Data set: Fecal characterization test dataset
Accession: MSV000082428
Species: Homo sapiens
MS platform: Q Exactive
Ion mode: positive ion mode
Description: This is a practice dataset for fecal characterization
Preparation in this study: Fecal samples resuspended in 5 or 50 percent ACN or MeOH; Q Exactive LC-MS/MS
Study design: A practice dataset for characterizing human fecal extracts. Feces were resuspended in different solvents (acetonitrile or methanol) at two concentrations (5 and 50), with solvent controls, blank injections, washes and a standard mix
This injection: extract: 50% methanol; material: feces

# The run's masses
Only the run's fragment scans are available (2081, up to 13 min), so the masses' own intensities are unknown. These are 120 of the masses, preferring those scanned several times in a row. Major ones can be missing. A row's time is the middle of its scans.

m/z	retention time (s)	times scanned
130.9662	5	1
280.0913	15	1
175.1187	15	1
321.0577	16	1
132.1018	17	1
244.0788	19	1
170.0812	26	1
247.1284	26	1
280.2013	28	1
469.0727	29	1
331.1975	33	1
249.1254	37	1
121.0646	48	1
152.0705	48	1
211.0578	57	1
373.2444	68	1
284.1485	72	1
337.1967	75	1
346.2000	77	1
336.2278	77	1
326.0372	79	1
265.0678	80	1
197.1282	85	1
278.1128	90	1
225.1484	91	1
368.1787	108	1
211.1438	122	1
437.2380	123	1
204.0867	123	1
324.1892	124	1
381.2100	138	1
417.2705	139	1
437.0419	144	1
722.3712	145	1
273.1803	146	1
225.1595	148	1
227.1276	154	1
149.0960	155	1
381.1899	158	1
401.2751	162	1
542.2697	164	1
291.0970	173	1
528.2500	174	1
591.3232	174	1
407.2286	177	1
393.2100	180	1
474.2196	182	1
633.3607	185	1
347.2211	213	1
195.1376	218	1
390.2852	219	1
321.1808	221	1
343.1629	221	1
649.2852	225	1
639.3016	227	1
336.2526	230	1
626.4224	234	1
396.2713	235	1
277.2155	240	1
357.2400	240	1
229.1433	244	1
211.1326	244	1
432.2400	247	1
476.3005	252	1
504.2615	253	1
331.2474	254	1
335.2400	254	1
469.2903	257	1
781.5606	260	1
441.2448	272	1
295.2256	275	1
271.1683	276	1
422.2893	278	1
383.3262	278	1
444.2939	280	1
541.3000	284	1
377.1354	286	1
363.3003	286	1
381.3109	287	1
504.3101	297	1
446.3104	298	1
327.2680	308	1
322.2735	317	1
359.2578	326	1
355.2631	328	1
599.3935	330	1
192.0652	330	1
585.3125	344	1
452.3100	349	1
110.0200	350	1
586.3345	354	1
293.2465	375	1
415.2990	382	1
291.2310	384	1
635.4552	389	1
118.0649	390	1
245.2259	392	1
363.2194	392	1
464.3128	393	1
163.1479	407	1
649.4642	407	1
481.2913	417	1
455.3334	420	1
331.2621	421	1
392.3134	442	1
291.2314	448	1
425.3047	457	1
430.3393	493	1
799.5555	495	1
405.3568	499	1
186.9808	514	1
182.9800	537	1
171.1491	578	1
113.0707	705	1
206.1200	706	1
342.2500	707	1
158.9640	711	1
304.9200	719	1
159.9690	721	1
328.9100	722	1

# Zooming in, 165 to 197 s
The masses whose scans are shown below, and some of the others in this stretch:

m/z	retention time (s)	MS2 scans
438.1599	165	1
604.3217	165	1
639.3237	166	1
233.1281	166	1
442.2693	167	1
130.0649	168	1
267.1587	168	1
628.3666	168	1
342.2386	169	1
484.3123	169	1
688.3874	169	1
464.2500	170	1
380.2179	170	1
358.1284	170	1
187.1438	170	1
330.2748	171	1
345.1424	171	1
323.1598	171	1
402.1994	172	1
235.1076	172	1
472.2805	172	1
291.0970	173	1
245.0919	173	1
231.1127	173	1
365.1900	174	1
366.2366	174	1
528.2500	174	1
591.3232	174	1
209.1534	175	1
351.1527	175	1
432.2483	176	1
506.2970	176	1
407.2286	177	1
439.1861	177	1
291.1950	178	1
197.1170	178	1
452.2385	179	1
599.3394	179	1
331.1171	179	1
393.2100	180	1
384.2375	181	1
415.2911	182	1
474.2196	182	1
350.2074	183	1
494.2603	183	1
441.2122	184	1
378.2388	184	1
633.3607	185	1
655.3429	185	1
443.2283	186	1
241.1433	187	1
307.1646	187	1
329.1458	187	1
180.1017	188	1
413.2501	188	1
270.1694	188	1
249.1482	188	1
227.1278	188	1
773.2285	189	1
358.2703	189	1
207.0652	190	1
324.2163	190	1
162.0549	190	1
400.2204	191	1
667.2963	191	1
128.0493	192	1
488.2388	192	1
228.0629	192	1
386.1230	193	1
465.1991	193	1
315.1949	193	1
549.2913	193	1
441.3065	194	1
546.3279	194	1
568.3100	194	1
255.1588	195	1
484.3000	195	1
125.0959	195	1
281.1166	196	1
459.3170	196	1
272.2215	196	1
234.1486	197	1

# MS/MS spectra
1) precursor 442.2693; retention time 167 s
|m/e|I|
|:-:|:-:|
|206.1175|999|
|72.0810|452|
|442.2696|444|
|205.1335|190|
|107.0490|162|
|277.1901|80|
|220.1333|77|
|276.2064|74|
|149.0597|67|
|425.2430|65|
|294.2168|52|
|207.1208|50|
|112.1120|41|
Likely formula C25H35N3O4 ([M+H]+, ion C25H36N3O4+). Confidence 0.97.
Peak assignments: 442.2696 = precursor | 425.2430 = C25H33N2O4+ (NH3 lost) | 294.2168 = C16H28N3O2+ (C9H8O2 lost) | 277.1901 = C16H25N2O2+ (C9H11NO2 lost) | 276.2064 = C16H26N3O+ (C9H10O3 lost) | 220.1333 = C13H18NO2+ | 206.1175 = C12H16NO2+ | 205.1335 = C12H17N2O+ | 149.0597 = C9H9O2+ | 112.1120 = C7H14N+ | 107.0490 = C7H7O+ | 72.0810 = C4H10N+
Structure candidates for C25H35N3O4 [M+H]+, most likely first: 0.17 NCCCCN(CCCNC(=O)CCc1ccc(O)cc1)C(=O)CCc1ccc(O)cc1 (in silico) | 0.03 O=C(CCc1ccc(O)cc1)NCCCCNCCCNC(=O)CCc1ccc(O)cc1 (in silico) | 0.80 something else

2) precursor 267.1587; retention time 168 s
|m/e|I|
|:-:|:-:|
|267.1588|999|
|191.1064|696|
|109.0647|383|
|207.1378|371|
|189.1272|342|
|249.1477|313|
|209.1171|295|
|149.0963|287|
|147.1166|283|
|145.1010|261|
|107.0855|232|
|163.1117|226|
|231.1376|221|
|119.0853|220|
Formula only (level 4): ion C15H23O4+; adduct uncertain.
Peak assignments: 267.1588 = precursor | 249.1477 = C15H21O3+ (H2O lost) | 231.1376 = C15H19O2+ (2 H2O lost) | 209.1171 = C12H17O3+ (C3H6O lost) | 207.1378 = C13H19O2+ (C2H4O2 lost) | 191.1064 = C12H15O2+ (C3H8O2 lost) | 189.1272 = C13H17O+ (C2H6O3 lost) | 163.1117 = C11H15O+ (C4H8O3 lost) | 149.0963 = C10H13O+ (C5H10O3 lost) | 147.1166 = C11H15+ (C4H8O4 lost) | 145.1010 = C11H13+ (C4H10O4 lost) | 119.0853 = C9H11+ (C6H12O4 lost) | 109.0647 = C7H9O+ (C8H14O3 lost) | 107.0855 = C8H11+ (C7H12O4 lost)

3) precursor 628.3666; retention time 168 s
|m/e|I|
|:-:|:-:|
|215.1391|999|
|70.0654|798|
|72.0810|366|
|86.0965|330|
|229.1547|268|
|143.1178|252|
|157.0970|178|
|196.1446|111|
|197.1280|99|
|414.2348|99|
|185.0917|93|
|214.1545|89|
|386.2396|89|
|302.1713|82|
Ion formula probably C28H50N7O9+. This ion alone may not settle the call. Confidence 0.57.
Peak assignments: 414.2348 = C18H32N5O6+ | 229.1547 = C11H21N2O3+ | 215.1391 = C10H19N2O3+ | 214.1545 = C10H20N3O2+ | 197.1280 = C10H17N2O2+ | 196.1446 = C10H18N3O+ | 185.0917 = C8H13N2O3+ | 157.0970 = C7H13N2O2+ | 143.1178 = C7H15N2O+ | 86.0965 = C5H12N+ | 72.0810 = C4H10N+ | 70.0654 = C4H8N+

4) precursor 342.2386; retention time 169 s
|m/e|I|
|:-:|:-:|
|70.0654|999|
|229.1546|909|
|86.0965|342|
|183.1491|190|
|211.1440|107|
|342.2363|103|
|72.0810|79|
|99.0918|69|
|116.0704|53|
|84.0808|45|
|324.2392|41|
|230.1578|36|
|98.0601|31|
Neutral formula C17H31N3O4 ([M+H]+); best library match diprotin A, SMILES CCC(C)C(N)C(=O)N1CCCC1C(=O)NC(C(=O)O)C(C)CC. A positional isomer or stereoisomer could give the same spectrum.
Peak assignments: 342.2363 = precursor | 229.1546 = C11H21N2O3+ (C6H11NO lost) | 211.1440 = C11H19N2O2+ (C6H13NO2 lost) | 183.1491 = C10H19N2O+ (C7H13NO3 lost) | 116.0704 = C5H10NO2+ | 98.0601 = C5H8NO+ | 86.0965 = C5H12N+ | 84.0808 = C5H10N+ | 72.0810 = C4H10N+ | 70.0654 = C4H8N+

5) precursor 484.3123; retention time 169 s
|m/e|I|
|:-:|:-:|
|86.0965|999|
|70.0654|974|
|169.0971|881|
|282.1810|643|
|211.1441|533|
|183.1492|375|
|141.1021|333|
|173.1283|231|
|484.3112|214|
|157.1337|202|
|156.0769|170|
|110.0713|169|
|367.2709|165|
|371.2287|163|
Likely formula C23H41N5O6 ([M+H]+, ion C23H42N5O6+). Confidence 0.97. Class: Polypeptides.
Peak assignments: 484.3112 = precursor | 371.2287 = C17H31N4O5+ (C6H11NO lost) | 367.2709 = C19H35N4O3+ (C4H7NO3 lost) | 282.1810 = C14H24N3O3+ | 211.1441 = C11H19N2O2+ | 183.1492 = C10H19N2O+ | 173.1283 = C8H17N2O2+ | 169.0971 = C8H13N2O2+ | 157.1337 = C8H17N2O+ | 156.0769 = C6H10N3O2+ | 141.1021 = C7H13N2O+ | 110.0713 = C5H8N3+ | 86.0965 = C5H12N+ | 70.0654 = C4H8N+
Structure candidates for C23H41N5O6 [M+H]+, most likely first: 0.09 CCC(C)C(N)C(=O)N1CCCC1C(=O)NC(C)C(=O)NC(C(=O)NC(C)C(=O)O)C(C)CC (in silico) | 0.03 CCC(C)C(NC(=O)C(C)NC(=O)C1CCCN1C(=O)C(N)CC(C)C)C(=O)NC(C)C(=O)O (in silico) | 0.88 something else

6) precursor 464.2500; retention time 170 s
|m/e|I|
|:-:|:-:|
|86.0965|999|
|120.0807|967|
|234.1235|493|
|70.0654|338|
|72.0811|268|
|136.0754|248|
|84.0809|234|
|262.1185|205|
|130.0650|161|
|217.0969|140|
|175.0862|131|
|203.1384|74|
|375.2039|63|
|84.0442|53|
Comes out with scan 1, and the two masses fit one molecule, C25H35N3O4, as [M+H]+ there and [M+Na]+ here. Without that clue: Likely formula C22H33N5O6 ([M+H]+, ion C22H34N5O6+). Confidence 0.95. Class: Polypeptides.
Peak assignments: 262.1185 = C13H16N3O3+ | 234.1235 = C12H16N3O2+ | 217.0969 = C12H13N2O2+ | 203.1384 = C9H19N2O3+ | 175.0862 = C10H11N2O+ | 136.0754 = C8H10NO+ | 130.0650 = C9H8N+ | 120.0807 = C8H10N+ | 86.0965 = C5H12N+ | 84.0809 = C5H10N+ | 84.0442 = C4H6NO+ | 72.0811 = C4H10N+ | 70.0654 = C4H8N+
Structure candidates for C22H33N5O6 [M+H]+, most likely first: 0.12 CC(C)CC(NC(=O)C(Cc1ccccc1)NC(=O)C(N)CC(N)=O)C(=O)NC(C)C(=O)O (in silico) | 0.06 CCC(C)C(NC(=O)C(Cc1ccccc1)NC(=O)C(N)CC(N)=O)C(=O)NC(C)C(=O)O (in silico) | 0.82 something else

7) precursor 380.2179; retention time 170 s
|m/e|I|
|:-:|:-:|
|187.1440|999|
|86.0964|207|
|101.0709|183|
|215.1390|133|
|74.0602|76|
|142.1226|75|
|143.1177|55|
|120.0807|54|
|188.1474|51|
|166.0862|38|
Likely formula C19H29N3O5 ([M+H]+, ion C19H30N3O5+). Confidence 1.00. Class: Polypeptides.
Peak assignments: 215.1390 = C10H19N2O3+ (C9H11NO2 lost) | 187.1440 = C9H19N2O2+ (C10H11NO3 lost) | 143.1177 = C7H15N2O+ | 142.1226 = C8H16NO+ | 120.0807 = C8H10N+ | 101.0709 = C4H9N2O+ | 86.0964 = C5H12N+ | 74.0602 = C3H8NO+
Structure candidates for C19H29N3O5 [M+H]+, most likely first: 0.44 Thr-Ile-Phe, CCC(C)C(NC(=O)C(N)C(C)O)C(=O)NC(Cc1ccccc1)C(=O)O | 0.07 Thr-Leu-Phe, CC(C)CC(NC(=O)C(N)C(C)O)C(=O)NC(Cc1ccccc1)C(=O)O | 0.49 something else

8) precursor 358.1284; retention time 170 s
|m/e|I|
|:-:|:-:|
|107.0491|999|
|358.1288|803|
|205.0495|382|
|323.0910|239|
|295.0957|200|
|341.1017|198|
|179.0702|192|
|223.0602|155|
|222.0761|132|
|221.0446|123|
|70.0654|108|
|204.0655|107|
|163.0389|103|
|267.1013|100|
Ion formula probably C19H20NO6+. Confidence 0.86.
Peak assignments: 358.1288 = precursor | 341.1017 = C19H17O6+ (NH3 lost) | 323.0910 = C19H15O5+ (H2O + NH3 lost) | 295.0957 = C18H15O4+ (CH5NO2 lost) | 267.1013 = C17H15O3+ (C2H5NO3 lost) | 223.0602 = C11H11O5+ (C8H9NO lost) | 222.0761 = C11H12NO4+ (C8H8O2 lost) | 221.0446 = C11H9O5+ (C8H11NO lost) | 205.0495 = C11H9O4+ (C8H11NO2 lost) | 204.0655 = C11H10NO3+ (C8H10O3 lost) | 179.0702 = C10H11O3+ (C9H9NO3 lost) | 163.0389 = C9H7O3+ (C10H13NO3 lost) | 107.0491 = C7H7O+ | 70.0654 = C4H8N+

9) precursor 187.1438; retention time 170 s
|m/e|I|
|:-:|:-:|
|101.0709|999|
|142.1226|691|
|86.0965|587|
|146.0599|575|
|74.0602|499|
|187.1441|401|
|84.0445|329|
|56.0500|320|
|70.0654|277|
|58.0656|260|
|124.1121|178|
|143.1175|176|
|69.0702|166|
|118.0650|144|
Composition C9H19N2O2+; not identified further. Confidence 0.99.
Peak assignments: 187.1441 = precursor | 143.1175 = C7H15N2O+ (C2H4O lost) | 142.1226 = C8H16NO+ (CH3NO lost) | 124.1121 = C8H14N+ (CH5NO2 lost) | 101.0709 = C4H9N2O+ (C5H10O lost) | 86.0965 = C5H12N+ (C4H7NO2 lost) | 84.0445 = C4H6NO+ (C5H13NO lost) | 74.0602 = C3H8NO+ (C6H11NO lost) | 70.0654 = C4H8N+ (C5H11NO2 lost) | 69.0702 = C5H9+ (C4H10N2O2 lost) | 58.0656 = C3H8N+ (C6H11NO2 lost) | 56.0500 = C3H6N+ (C6H13NO2 lost)

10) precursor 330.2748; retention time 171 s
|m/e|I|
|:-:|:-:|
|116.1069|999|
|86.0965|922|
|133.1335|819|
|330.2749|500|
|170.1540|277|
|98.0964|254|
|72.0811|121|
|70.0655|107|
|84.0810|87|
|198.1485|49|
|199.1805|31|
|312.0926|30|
Likely formula C17H35N3O3 ([M+H]+, ion C17H36N3O3+). Confidence 0.97. Class: Carboxylic acids and derivatives.
Peak assignments: 330.2749 = precursor | 198.1485 = C11H20NO2+ (C6H16N2O lost) | 170.1540 = C10H20NO+ (C7H16N2O2 lost) | 133.1335 = C6H17N2O+ (C11H19NO2 lost) | 116.1069 = C6H14NO+ | 98.0964 = C6H12N+ | 86.0965 = C5H12N+ | 84.0810 = C5H10N+ | 72.0811 = C4H10N+ | 70.0655 = C4H8N+

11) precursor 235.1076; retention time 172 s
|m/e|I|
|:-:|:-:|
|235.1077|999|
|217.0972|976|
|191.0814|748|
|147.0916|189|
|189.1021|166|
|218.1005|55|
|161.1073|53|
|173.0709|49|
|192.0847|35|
Composition C12H15N2O3+; not identified further. Confidence 1.00.
Peak assignments: 235.1077 = precursor | 217.0972 = C12H13N2O2+ (H2O lost) | 191.0814 = C10H11N2O2+ (C2H4O lost) | 189.1021 = C11H13N2O+ (CH2O2 lost) | 173.0709 = C10H9N2O+ (C2H6O2 lost) | 161.1073 = C10H13N2+ (C2H2O3 lost) | 147.0916 = C9H11N2+ (C3H4O3 lost)

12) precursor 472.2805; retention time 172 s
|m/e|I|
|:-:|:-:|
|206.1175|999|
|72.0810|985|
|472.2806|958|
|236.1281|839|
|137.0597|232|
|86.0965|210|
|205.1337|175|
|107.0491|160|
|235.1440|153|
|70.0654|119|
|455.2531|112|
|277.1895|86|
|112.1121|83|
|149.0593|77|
Likely formula C26H37N3O5 ([M+H]+, ion C26H38N3O5+). Confidence 0.94.
Peak assignments: 472.2806 = precursor | 455.2531 = C26H35N2O5+ (NH3 lost) | 236.1281 = C13H18NO3+ | 235.1440 = C13H19N2O2+ | 206.1175 = C12H16NO2+ | 205.1337 = C12H17N2O+ | 149.0593 = C9H9O2+ | 137.0597 = C8H9O2+ | 112.1121 = C7H14N+ | 107.0491 = C7H7O+ | 86.0965 = C5H12N+ | 72.0810 = C4H10N+ | 70.0654 = C4H8N+
Structure candidates for C26H37N3O5 [M+H]+, most likely first: 0.12 COc1cc(CCC(=O)NCCCN(CCCCN)C(=O)CCc2ccc(O)cc2)ccc1O (in silico) | 0.05 COc1cc(CCC(=O)N(CCCCN)CCCNC(=O)CCc2ccc(O)cc2)ccc1O (in silico) | 0.83 something else

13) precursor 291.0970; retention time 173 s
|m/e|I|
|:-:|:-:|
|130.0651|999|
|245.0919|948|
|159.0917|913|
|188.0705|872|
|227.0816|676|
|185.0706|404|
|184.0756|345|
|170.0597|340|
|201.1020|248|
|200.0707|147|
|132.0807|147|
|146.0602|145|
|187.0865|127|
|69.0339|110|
Formula C14H14N2O5 ([M+H]+), rings plus double bonds: 9. No structure assigned.
Peak assignments: 245.0919 = C13H13N2O3+ (CH2O2 lost) | 227.0816 = C13H11N2O2+ (CH2O2 + H2O lost) | 201.1020 = C12H13N2O+ (C2H2O4 lost) | 200.0707 = C12H10NO2+ (C2H5NO3 lost) | 188.0705 = C11H10NO2+ (C3H5NO3 lost) | 187.0865 = C11H11N2O+ (C3H4O4 lost) | 185.0706 = C11H9N2O+ (C3H6O4 lost) | 184.0756 = C12H10NO+ (C2H5NO4 lost) | 170.0597 = C11H8NO+ (C3H7NO4 lost) | 159.0917 = C10H11N2+ (C4H4O5 lost) | 146.0602 = C9H8NO+ (C5H7NO4 lost) | 132.0807 = C9H10N+ (C5H5NO5 lost) | 130.0651 = C9H8N+ (C5H7NO5 lost) | 69.0339 = C4H5O+

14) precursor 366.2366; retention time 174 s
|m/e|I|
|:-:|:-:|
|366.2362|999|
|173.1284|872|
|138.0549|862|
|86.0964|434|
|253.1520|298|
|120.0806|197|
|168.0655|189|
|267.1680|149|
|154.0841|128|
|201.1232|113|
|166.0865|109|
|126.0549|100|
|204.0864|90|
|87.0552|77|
Likely formula C17H33N3O4 ([M+Na]+, ion C17H33N3NaO4+). A better scan would help confirm this. Confidence 0.87.
Peak assignments: 366.2362 = precursor | 267.1680 = C12H24N2NaO3+ (C5H9NO lost) | 253.1520 = C11H22N2NaO3+ (C6H11NO lost) | 201.1232 = C9H17N2O3+ (C8H16NNaO lost) | 173.1284 = C8H17N2O2+ (C9H16NNaO2 lost) | 168.0655 = C8H10NO3+ | 166.0865 = C9H12NO2+ | 154.0841 = C6H13NNaO2+ | 138.0549 = C7H8NO2+ | 126.0549 = C6H8NO2+ | 120.0806 = C8H10N+ | 87.0552 = C3H7N2O+ | 86.0964 = C5H12N+

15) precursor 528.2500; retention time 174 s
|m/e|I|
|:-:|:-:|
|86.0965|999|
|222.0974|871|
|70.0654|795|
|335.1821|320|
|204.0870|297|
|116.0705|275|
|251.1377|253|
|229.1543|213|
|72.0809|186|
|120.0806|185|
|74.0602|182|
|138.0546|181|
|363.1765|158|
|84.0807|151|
Low-mass fragments fit 138.0546 C7H8NO2+, 120.0806 C8H10N+, 116.0705 C5H10NO2+, 86.0965 C5H12N+, 84.0807 C5H10N+, 74.0602 C3H8NO+, 72.0809 C4H10N+, 70.0654 C4H8N+. Often a marker: 120.0806 (phenylalanine immonium), 86.0965 (leucine or isoleucine immonium), 84.0807 (lysine or pipecolate immonium); isomers are possible. Formula: undetermined. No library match.

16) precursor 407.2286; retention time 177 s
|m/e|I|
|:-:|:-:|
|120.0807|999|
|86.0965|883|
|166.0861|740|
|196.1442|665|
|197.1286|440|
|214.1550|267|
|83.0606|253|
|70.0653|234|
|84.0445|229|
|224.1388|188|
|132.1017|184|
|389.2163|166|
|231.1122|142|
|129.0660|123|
Tentatively Gln-Leu-Phe, CC(C)CC(NC(=O)C(N)CCC(N)=O)C(=O)NC(Cc1ccccc1)C(=O)O or a related isomer (C20H30N4O5, [M+H]+). Confidence 0.52.
Peak assignments: 231.1122 = C13H15N2O2+ (C7H16N2O3 lost) | 224.1388 = C11H18N3O2+ (C9H13NO3 lost) | 214.1550 = C10H20N3O2+ (C10H11NO3 lost) | 197.1286 = C10H17N2O2+ | 196.1442 = C10H18N3O+ | 166.0861 = C9H12NO2+ | 132.1017 = C6H14NO2+ | 129.0660 = C5H9N2O2+ | 120.0807 = C8H10N+ | 86.0965 = C5H12N+ | 84.0445 = C4H6NO+ | 83.0606 = C4H7N2+ | 70.0653 = C4H8N+
Structure candidates for C20H30N4O5 [M+H]+, most likely first: 0.22 Gln-Leu-Phe, CC(C)CC(NC(=O)C(N)CCC(N)=O)C(=O)NC(Cc1ccccc1)C(=O)O | 0.07 Gln-Ile-Phe, CCC(C)C(NC(=O)C(N)CCC(N)=O)C(=O)NC(Cc1ccccc1)C(=O)O | 0.71 something else

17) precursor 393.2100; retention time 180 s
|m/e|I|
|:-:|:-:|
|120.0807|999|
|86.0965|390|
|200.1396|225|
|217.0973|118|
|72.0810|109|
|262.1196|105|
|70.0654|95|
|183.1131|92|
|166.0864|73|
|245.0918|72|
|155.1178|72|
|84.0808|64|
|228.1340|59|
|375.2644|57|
Low-mass fragments fit 155.1178 C8H15N2O+, 120.0807 C8H10N+, 86.0965 C5H12N+, 84.0808 C5H10N+, 72.0810 C4H10N+, 70.0654 C4H8N+. Often a marker: 120.0807 (phenylalanine immonium), 86.0965 (leucine or isoleucine immonium); isomers are possible. Formula: undetermined. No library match.

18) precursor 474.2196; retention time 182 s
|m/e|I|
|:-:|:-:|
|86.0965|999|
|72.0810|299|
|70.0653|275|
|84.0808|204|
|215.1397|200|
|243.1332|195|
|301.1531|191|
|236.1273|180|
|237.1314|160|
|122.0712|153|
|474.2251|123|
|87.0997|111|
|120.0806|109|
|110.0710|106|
Likely formula C22H33N3O7 ([M+Na]+, ion C22H33N3NaO7+). A better scan would help confirm this. Confidence 0.88.
Peak assignments: 474.2251 = precursor | 301.1531 = C15H22N2NaO3+ (C7H11NO4 lost) | 243.1332 = C11H19N2O4+ | 236.1273 = C13H18NO3+ | 122.0712 = C6H8N3+ | 120.0806 = C8H10N+ | 110.0710 = C5H8N3+ | 86.0965 = C5H12N+ | 84.0808 = C5H10N+ | 72.0810 = C4H10N+ | 70.0653 = C4H8N+
Structure candidates for C22H33N3O7 [M+Na]+, most likely first: 0.08 CC(C)CC(NC(=O)C(NC(=O)C(C)O)C(C)O)C(=O)NC(Cc1ccccc1)C(=O)O (in silico) | 0.03 CCC(C)C(NC(=O)C(NC(=O)C(C)O)C(C)O)C(=O)NC(Cc1ccccc1)C(=O)O (in silico) | 0.89 something else

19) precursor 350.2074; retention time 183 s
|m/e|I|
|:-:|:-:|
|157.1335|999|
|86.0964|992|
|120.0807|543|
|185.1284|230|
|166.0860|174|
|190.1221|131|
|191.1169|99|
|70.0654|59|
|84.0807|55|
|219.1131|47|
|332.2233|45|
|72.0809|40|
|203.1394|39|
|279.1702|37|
Likely formula C18H27N3O4 ([M+H]+, ion C18H28N3O4+). Confidence 0.98. Class: Polypeptides.
Peak assignments: 219.1131 = C12H15N2O2+ (C6H13NO2 lost) | 191.1169 = C11H15N2O+ (C7H13NO3 lost) | 190.1221 = C12H16NO+ (C6H12N2O3 lost) | 185.1284 = C9H17N2O2+ (C9H11NO2 lost) | 166.0860 = C9H12NO2+ (C9H16N2O2 lost) | 157.1335 = C8H17N2O+ (C10H11NO3 lost) | 120.0807 = C8H10N+ | 86.0964 = C5H12N+ | 84.0807 = C5H10N+ | 70.0654 = C4H8N+
Structure candidates for C18H27N3O4 [M+H]+, most likely first: 0.08 Ala-Ile-Phe, CCC(C)C(NC(=O)C(C)N)C(=O)NC(Cc1ccccc1)C(=O)O | 0.05 Leu-Ala-Phe, CC(C)CC(N)C(=O)NC(C)C(=O)NC(Cc1ccccc1)C(=O)O | 0.87 something else

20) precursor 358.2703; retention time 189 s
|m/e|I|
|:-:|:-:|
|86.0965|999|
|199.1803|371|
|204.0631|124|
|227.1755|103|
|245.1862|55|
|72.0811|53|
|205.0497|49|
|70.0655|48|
Likely formula C18H35N3O4 ([M+H]+, ion C18H36N3O4+). Confidence 0.97.
Peak assignments: 245.1862 = C12H25N2O3+ (C6H11NO lost) | 227.1755 = C12H23N2O2+ (C6H13NO2 lost) | 199.1803 = C11H23N2O+ (C7H13NO3 lost) | 86.0965 = C5H12N+ | 72.0811 = C4H10N+ | 70.0655 = C4H8N+
Structure candidates for C18H35N3O4 [M+H]+, most likely first: 0.15 Leu-leu-leu, CC(C)CC(N)C(=O)NC(CC(C)C)C(=O)NC(CC(C)C)C(=O)O | 0.04 Ile-Ile-Ile, CCC(C)C(N)C(=O)NC(C(=O)NC(C(=O)O)C(C)CC)C(C)CC | 0.81 something else

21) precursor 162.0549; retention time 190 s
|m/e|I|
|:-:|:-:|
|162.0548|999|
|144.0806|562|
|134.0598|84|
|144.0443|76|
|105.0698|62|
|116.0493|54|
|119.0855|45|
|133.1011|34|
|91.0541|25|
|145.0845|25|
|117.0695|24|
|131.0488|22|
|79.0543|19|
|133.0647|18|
Ion formula probably C9H8NO2+.

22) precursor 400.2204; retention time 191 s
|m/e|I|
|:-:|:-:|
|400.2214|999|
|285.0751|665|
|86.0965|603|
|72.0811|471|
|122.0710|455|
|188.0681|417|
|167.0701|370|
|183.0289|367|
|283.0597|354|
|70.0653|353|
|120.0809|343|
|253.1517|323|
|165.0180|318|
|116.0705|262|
Composition C20H31N3NaO4+; not identified further. Confidence 0.94. Class: Polypeptides. This ion alone may not settle the call.
Peak assignments: 400.2214 = precursor | 253.1517 = C11H22N2NaO3+ (C9H9NO lost) | 188.0681 = C9H11NNaO2+ | 183.0289 = C9H6NNaO2+• | 167.0701 = C9H11O3+ | 165.0180 = C8H5O4+ | 122.0710 = C6H8N3+ | 120.0809 = C8H10N+ | 116.0705 = C5H10NO2+ | 86.0965 = C5H12N+ | 72.0811 = C4H10N+ | 70.0653 = C4H8N+

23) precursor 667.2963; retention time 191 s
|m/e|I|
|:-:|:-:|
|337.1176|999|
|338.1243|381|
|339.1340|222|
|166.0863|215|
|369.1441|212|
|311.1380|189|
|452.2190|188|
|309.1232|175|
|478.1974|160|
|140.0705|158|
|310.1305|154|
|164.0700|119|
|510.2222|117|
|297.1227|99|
Ion formula probably C34H43N4O10+. Confidence 0.72.
Peak assignments: 510.2222 = C27H32N3O7+ (C7H11NO3 lost) | 478.1974 = C26H28N3O6+ (C8H15NO4 lost) | 369.1441 = C20H21N2O5+ | 339.1340 = C19H19N2O4+ | 338.1243 = C16H20NO7+ | 337.1176 = C19H17N2O4+ | 311.1380 = C18H19N2O3+ | 310.1305 = C18H18N2O3+• | 309.1232 = C18H17N2O3+ | 297.1227 = C17H17N2O3+ | 166.0863 = C9H12NO2+ | 164.0700 = C9H10NO2+ | 140.0705 = C7H10NO2+

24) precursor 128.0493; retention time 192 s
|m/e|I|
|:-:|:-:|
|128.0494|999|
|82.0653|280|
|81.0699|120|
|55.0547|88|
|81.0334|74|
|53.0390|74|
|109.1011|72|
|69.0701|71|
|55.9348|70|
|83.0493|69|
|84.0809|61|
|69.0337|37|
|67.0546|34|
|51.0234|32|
Composition C9H6N+; not identified further. This ion alone may not settle the call.

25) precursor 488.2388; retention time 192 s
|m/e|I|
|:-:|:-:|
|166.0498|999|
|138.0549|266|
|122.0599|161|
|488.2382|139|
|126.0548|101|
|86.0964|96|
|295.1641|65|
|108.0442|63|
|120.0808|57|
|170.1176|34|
Low-mass fragments fit 138.0549 C7H8NO2+, 126.0548 C6H8NO2+, 122.0599 C7H8NO+, 120.0808 C8H10N+, 108.0442 C6H6NO+, 86.0964 C5H12N+. Ranked ion formulas (unconfirmed): C25H34N3O7+, score 0.31. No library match.

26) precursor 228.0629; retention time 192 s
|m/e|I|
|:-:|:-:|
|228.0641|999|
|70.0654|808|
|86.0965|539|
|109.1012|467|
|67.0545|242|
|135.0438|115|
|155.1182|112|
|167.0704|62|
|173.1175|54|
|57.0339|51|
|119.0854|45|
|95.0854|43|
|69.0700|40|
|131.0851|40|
Low-mass fragments fit 119.0854 C9H11+, 86.0965 C5H12N+, 70.0654 C4H8N+, 67.0545 C5H7+, 57.0339 C3H5O+. Often a marker: 86.0965 (leucine or isoleucine immonium), 70.0654 (proline immonium); isomers are possible. Formula: undetermined. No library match.

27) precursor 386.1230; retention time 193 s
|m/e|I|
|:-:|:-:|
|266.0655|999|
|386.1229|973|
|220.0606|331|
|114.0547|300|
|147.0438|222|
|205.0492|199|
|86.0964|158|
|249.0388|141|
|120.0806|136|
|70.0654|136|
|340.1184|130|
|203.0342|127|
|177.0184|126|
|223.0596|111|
Composition C20H20NO7+; not identified further. Confidence 0.99. Class: Flavonoids.
Peak assignments: 386.1229 = precursor | 340.1184 = C19H18NO5+ (CH2O2 lost) | 266.0655 = C12H12NO6+ (C8H8O lost) | 249.0388 = C12H9O6+ (C8H11NO lost) | 223.0596 = C11H11O5+ (C9H9NO2 lost) | 220.0606 = C11H10NO4+ (C9H10O3 lost) | 205.0492 = C11H9O4+ (C9H11NO3 lost) | 203.0342 = C11H7O4+ (C9H13NO3 lost) | 177.0184 = C9H5O4+ | 147.0438 = C9H7O2+ | 120.0806 = C8H10N+ | 114.0547 = C5H8NO2+ | 86.0964 = C5H12N+ | 70.0654 = C4H8N+

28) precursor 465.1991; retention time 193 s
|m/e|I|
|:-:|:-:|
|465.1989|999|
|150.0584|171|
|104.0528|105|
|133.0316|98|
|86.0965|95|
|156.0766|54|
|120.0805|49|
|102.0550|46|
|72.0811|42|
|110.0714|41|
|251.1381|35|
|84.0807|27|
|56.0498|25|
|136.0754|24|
Composition C24H30N2NaO6+; not identified further. This ion alone may not settle the call.

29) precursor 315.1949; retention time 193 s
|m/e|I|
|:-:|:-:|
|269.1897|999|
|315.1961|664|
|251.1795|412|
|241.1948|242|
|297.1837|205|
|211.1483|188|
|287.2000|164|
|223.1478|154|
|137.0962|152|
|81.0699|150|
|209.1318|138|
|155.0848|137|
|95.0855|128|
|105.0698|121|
Neutral losses: H2O to 297.1837, CH2O2 to 269.1897, CH2O2 + H2O to 251.1795, C2H2O3 to 241.1948. Low-mass fragments fit 155.0848 C12H11+, 137.0962 C9H13O+, 105.0698 C8H9+, 95.0855 C7H11+, 81.0699 C6H9+. Formula: undetermined. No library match.

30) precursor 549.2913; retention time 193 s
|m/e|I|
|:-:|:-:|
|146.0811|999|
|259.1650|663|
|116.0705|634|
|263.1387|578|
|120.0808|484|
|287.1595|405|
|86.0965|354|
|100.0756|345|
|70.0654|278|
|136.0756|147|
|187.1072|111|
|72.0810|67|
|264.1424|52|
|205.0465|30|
Composition C27H41N4O8+; not identified further. Confidence 0.98. Class: Carboxylic acids and derivatives.
Peak assignments: 287.1595 = C13H23N2O5+ | 263.1387 = C14H19N2O3+ | 259.1650 = C12H23N2O4+ | 187.1072 = C8H15N2O3+ | 146.0811 = C6H12NO3+ | 136.0756 = C8H10NO+ | 120.0808 = C8H10N+ | 116.0705 = C5H10NO2+ | 100.0756 = C5H10NO+ | 86.0965 = C5H12N+ | 72.0810 = C4H10N+ | 70.0654 = C4H8N+

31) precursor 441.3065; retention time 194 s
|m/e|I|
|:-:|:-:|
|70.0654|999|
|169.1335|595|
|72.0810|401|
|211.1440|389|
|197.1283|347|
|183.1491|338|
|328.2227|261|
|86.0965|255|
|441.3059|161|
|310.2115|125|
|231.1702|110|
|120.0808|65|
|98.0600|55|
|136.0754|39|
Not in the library, but it fragments like diprotin A (CCC(C)C(N)C(=O)N1CCCC1C(=O)NC(C(=O)O)C(C)CC) offset by +99.0684 = +C5H9NO. That gives C22H40N4O5 ([M+H]+). The link is tentative.
Peak assignments: 441.3059 = precursor | 328.2227 = C16H30N3O4+ (C6H11NO lost) | 310.2115 = C16H28N3O3+ (C6H13NO2 lost) | 231.1702 = C11H23N2O3+ | 211.1440 = C11H19N2O2+ | 197.1283 = C10H17N2O2+ | 183.1491 = C10H19N2O+ | 169.1335 = C9H17N2O+ | 98.0600 = C5H8NO+ | 86.0965 = C5H12N+ | 72.0810 = C4H10N+ | 70.0654 = C4H8N+

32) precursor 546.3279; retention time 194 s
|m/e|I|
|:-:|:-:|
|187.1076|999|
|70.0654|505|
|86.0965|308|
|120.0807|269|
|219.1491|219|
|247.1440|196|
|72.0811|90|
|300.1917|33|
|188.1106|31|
Likely formula C28H43N5O6 ([M+H]+, ion C28H44N5O6+). Confidence 0.89. Class: Polypeptides.
Peak assignments: 247.1440 = C14H19N2O2+ | 219.1491 = C13H19N2O+ | 187.1076 = C8H15N2O3+ | 120.0807 = C8H10N+ | 86.0965 = C5H12N+ | 72.0811 = C4H10N+ | 70.0654 = C4H8N+

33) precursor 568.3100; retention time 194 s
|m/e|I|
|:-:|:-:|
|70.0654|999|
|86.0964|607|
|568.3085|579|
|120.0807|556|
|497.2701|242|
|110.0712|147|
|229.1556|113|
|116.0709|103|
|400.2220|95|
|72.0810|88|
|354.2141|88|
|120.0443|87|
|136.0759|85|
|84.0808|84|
Elutes with scan 32, and the two masses fit one molecule, C28H43N5O6, as [M+H]+ there and [M+Na]+ here. The ion is then C28H43N5NaO6+.
Peak assignments: 568.3085 = precursor | 229.1556 = C14H22NaO+ | 136.0759 = C8H10NO+ | 120.0807 = C8H10N+ | 120.0443 = C7H6NO+ | 116.0709 = C5H10NO2+ | 110.0712 = C5H8N3+ | 86.0964 = C5H12N+ | 84.0808 = C5H10N+ | 72.0810 = C4H10N+ | 70.0654 = C4H8N+

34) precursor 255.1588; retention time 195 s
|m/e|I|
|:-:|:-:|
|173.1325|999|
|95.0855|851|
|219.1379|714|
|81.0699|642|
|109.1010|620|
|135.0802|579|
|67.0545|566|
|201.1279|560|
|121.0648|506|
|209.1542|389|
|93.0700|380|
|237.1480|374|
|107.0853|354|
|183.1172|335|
Neutral losses: 2 H2O to 219.1379, CH2O2 to 209.1542, 3 H2O to 201.1279, C6H10O4 to 109.1010. Low-mass fragments fit 135.0802 C9H11O+, 121.0648 C8H9O+, 109.1010 C8H13+, 107.0853 C8H11+, 95.0855 C7H11+, 93.0700 C7H9+, 81.0699 C6H9+, 67.0545 C5H7+. Formula: undetermined. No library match.

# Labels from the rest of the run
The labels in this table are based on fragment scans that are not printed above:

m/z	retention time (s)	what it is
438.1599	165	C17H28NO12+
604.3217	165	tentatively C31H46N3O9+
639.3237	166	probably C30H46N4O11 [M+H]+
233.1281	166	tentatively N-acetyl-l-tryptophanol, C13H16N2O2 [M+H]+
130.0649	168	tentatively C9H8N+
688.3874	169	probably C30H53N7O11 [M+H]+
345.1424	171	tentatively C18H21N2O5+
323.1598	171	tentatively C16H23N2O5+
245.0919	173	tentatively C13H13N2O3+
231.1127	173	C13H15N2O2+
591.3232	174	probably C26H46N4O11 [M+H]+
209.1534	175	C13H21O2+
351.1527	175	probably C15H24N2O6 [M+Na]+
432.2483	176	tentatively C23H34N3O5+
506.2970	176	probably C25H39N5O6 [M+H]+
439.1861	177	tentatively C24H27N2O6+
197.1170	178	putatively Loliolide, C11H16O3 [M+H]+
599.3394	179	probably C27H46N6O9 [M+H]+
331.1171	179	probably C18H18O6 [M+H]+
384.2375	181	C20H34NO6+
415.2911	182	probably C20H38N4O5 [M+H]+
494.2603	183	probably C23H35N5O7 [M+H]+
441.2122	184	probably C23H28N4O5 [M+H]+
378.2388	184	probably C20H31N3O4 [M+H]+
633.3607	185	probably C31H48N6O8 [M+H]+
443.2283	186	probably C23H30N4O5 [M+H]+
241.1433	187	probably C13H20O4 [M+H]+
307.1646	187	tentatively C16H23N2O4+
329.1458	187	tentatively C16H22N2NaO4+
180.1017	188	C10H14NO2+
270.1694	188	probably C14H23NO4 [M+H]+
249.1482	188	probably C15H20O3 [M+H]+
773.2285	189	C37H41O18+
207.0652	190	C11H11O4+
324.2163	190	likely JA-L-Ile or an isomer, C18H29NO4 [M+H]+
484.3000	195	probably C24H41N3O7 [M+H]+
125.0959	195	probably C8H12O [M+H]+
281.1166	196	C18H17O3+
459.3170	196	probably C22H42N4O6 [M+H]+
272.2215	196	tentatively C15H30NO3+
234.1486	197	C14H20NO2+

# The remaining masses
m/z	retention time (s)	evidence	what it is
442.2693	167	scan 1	probably C25H35N3O4 [M+H]+
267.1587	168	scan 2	C15H23O4+
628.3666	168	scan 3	tentatively C28H50N7O9+
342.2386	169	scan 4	putatively diprotin A or an isomer, C17H31N3O4 [M+H]+
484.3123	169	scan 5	probably C23H41N5O6 [M+H]+
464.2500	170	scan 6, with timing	probably C22H33N5O6 [M+H]+, though it may just be [M+Na]+ of the molecule that gives 442.2693 (C25H35N3O4)
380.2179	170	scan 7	probably C19H29N3O5 [M+H]+
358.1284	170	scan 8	tentatively C19H20NO6+
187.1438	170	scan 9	C9H19N2O2+
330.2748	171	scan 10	probably C17H35N3O3 [M+H]+
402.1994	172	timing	probably [M+Na]+ of the molecule that gives 380.2179 (C19H29N3O5)
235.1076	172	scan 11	C12H15N2O3+
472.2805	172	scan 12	probably C26H37N3O5 [M+H]+
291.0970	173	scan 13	probably C14H14N2O5 [M+H]+
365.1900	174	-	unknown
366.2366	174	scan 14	probably C17H33N3O4 [M+Na]+
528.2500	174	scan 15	unknown
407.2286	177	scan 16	tentatively Gln-Leu-Phe or an isomer, C20H30N4O5 [M+H]+
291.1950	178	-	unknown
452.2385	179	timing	probably [M+H]+ of the molecule that gives 474.2196 (C22H33N3O7)
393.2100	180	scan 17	unknown
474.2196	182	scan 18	probably C22H33N3O7 [M+Na]+
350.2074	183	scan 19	probably C18H27N3O4 [M+H]+
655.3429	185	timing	probably [M+Na]+ of the molecule that gives 633.3607 (C31H48N6O8)
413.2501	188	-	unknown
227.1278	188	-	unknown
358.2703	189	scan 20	probably C18H35N3O4 [M+H]+
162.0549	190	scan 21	tentatively C9H8NO2+
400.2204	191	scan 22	probably C20H31N3NaO4+
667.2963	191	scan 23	tentatively C34H43N4O10+
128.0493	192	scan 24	probably C9H6N+
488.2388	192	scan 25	unknown
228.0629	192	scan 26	unknown
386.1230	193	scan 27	C20H20NO7+
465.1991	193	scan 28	probably C24H30N2NaO6+
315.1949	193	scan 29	unknown
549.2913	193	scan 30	C27H41N4O8+
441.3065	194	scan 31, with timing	probably [M+H-H2O]+ of the molecule that gives 459.3170 (C22H42N4O6)
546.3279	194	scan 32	probably C28H43N5O6 [M+H]+
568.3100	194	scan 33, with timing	probably [M+Na]+ of the molecule that gives 546.3279 (C28H43N5O6)
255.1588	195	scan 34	unknown

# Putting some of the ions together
- At 170 s, 2 masses probably come from one molecule, C19H29N3O5: 380.2179 [M+H]+ and 402.1994 [M+Na]+.
- At 182 s, 2 masses probably come from one molecule, C22H33N3O7: 474.2196 [M+Na]+ and 452.2385 [M+H]+.
- At 185 s, 2 masses probably come from one molecule, C31H48N6O8: 633.3607 [M+H]+ and 655.3429 [M+Na]+.
- At 194 s, 2 masses probably come from one molecule, C28H43N5O6: 546.3279 [M+H]+ and 568.3100 [M+Na]+.
- At 196 s, 2 masses probably come from one molecule, C22H42N4O6: 459.3170 [M+H]+ and 441.3065 [M+H-H2O]+.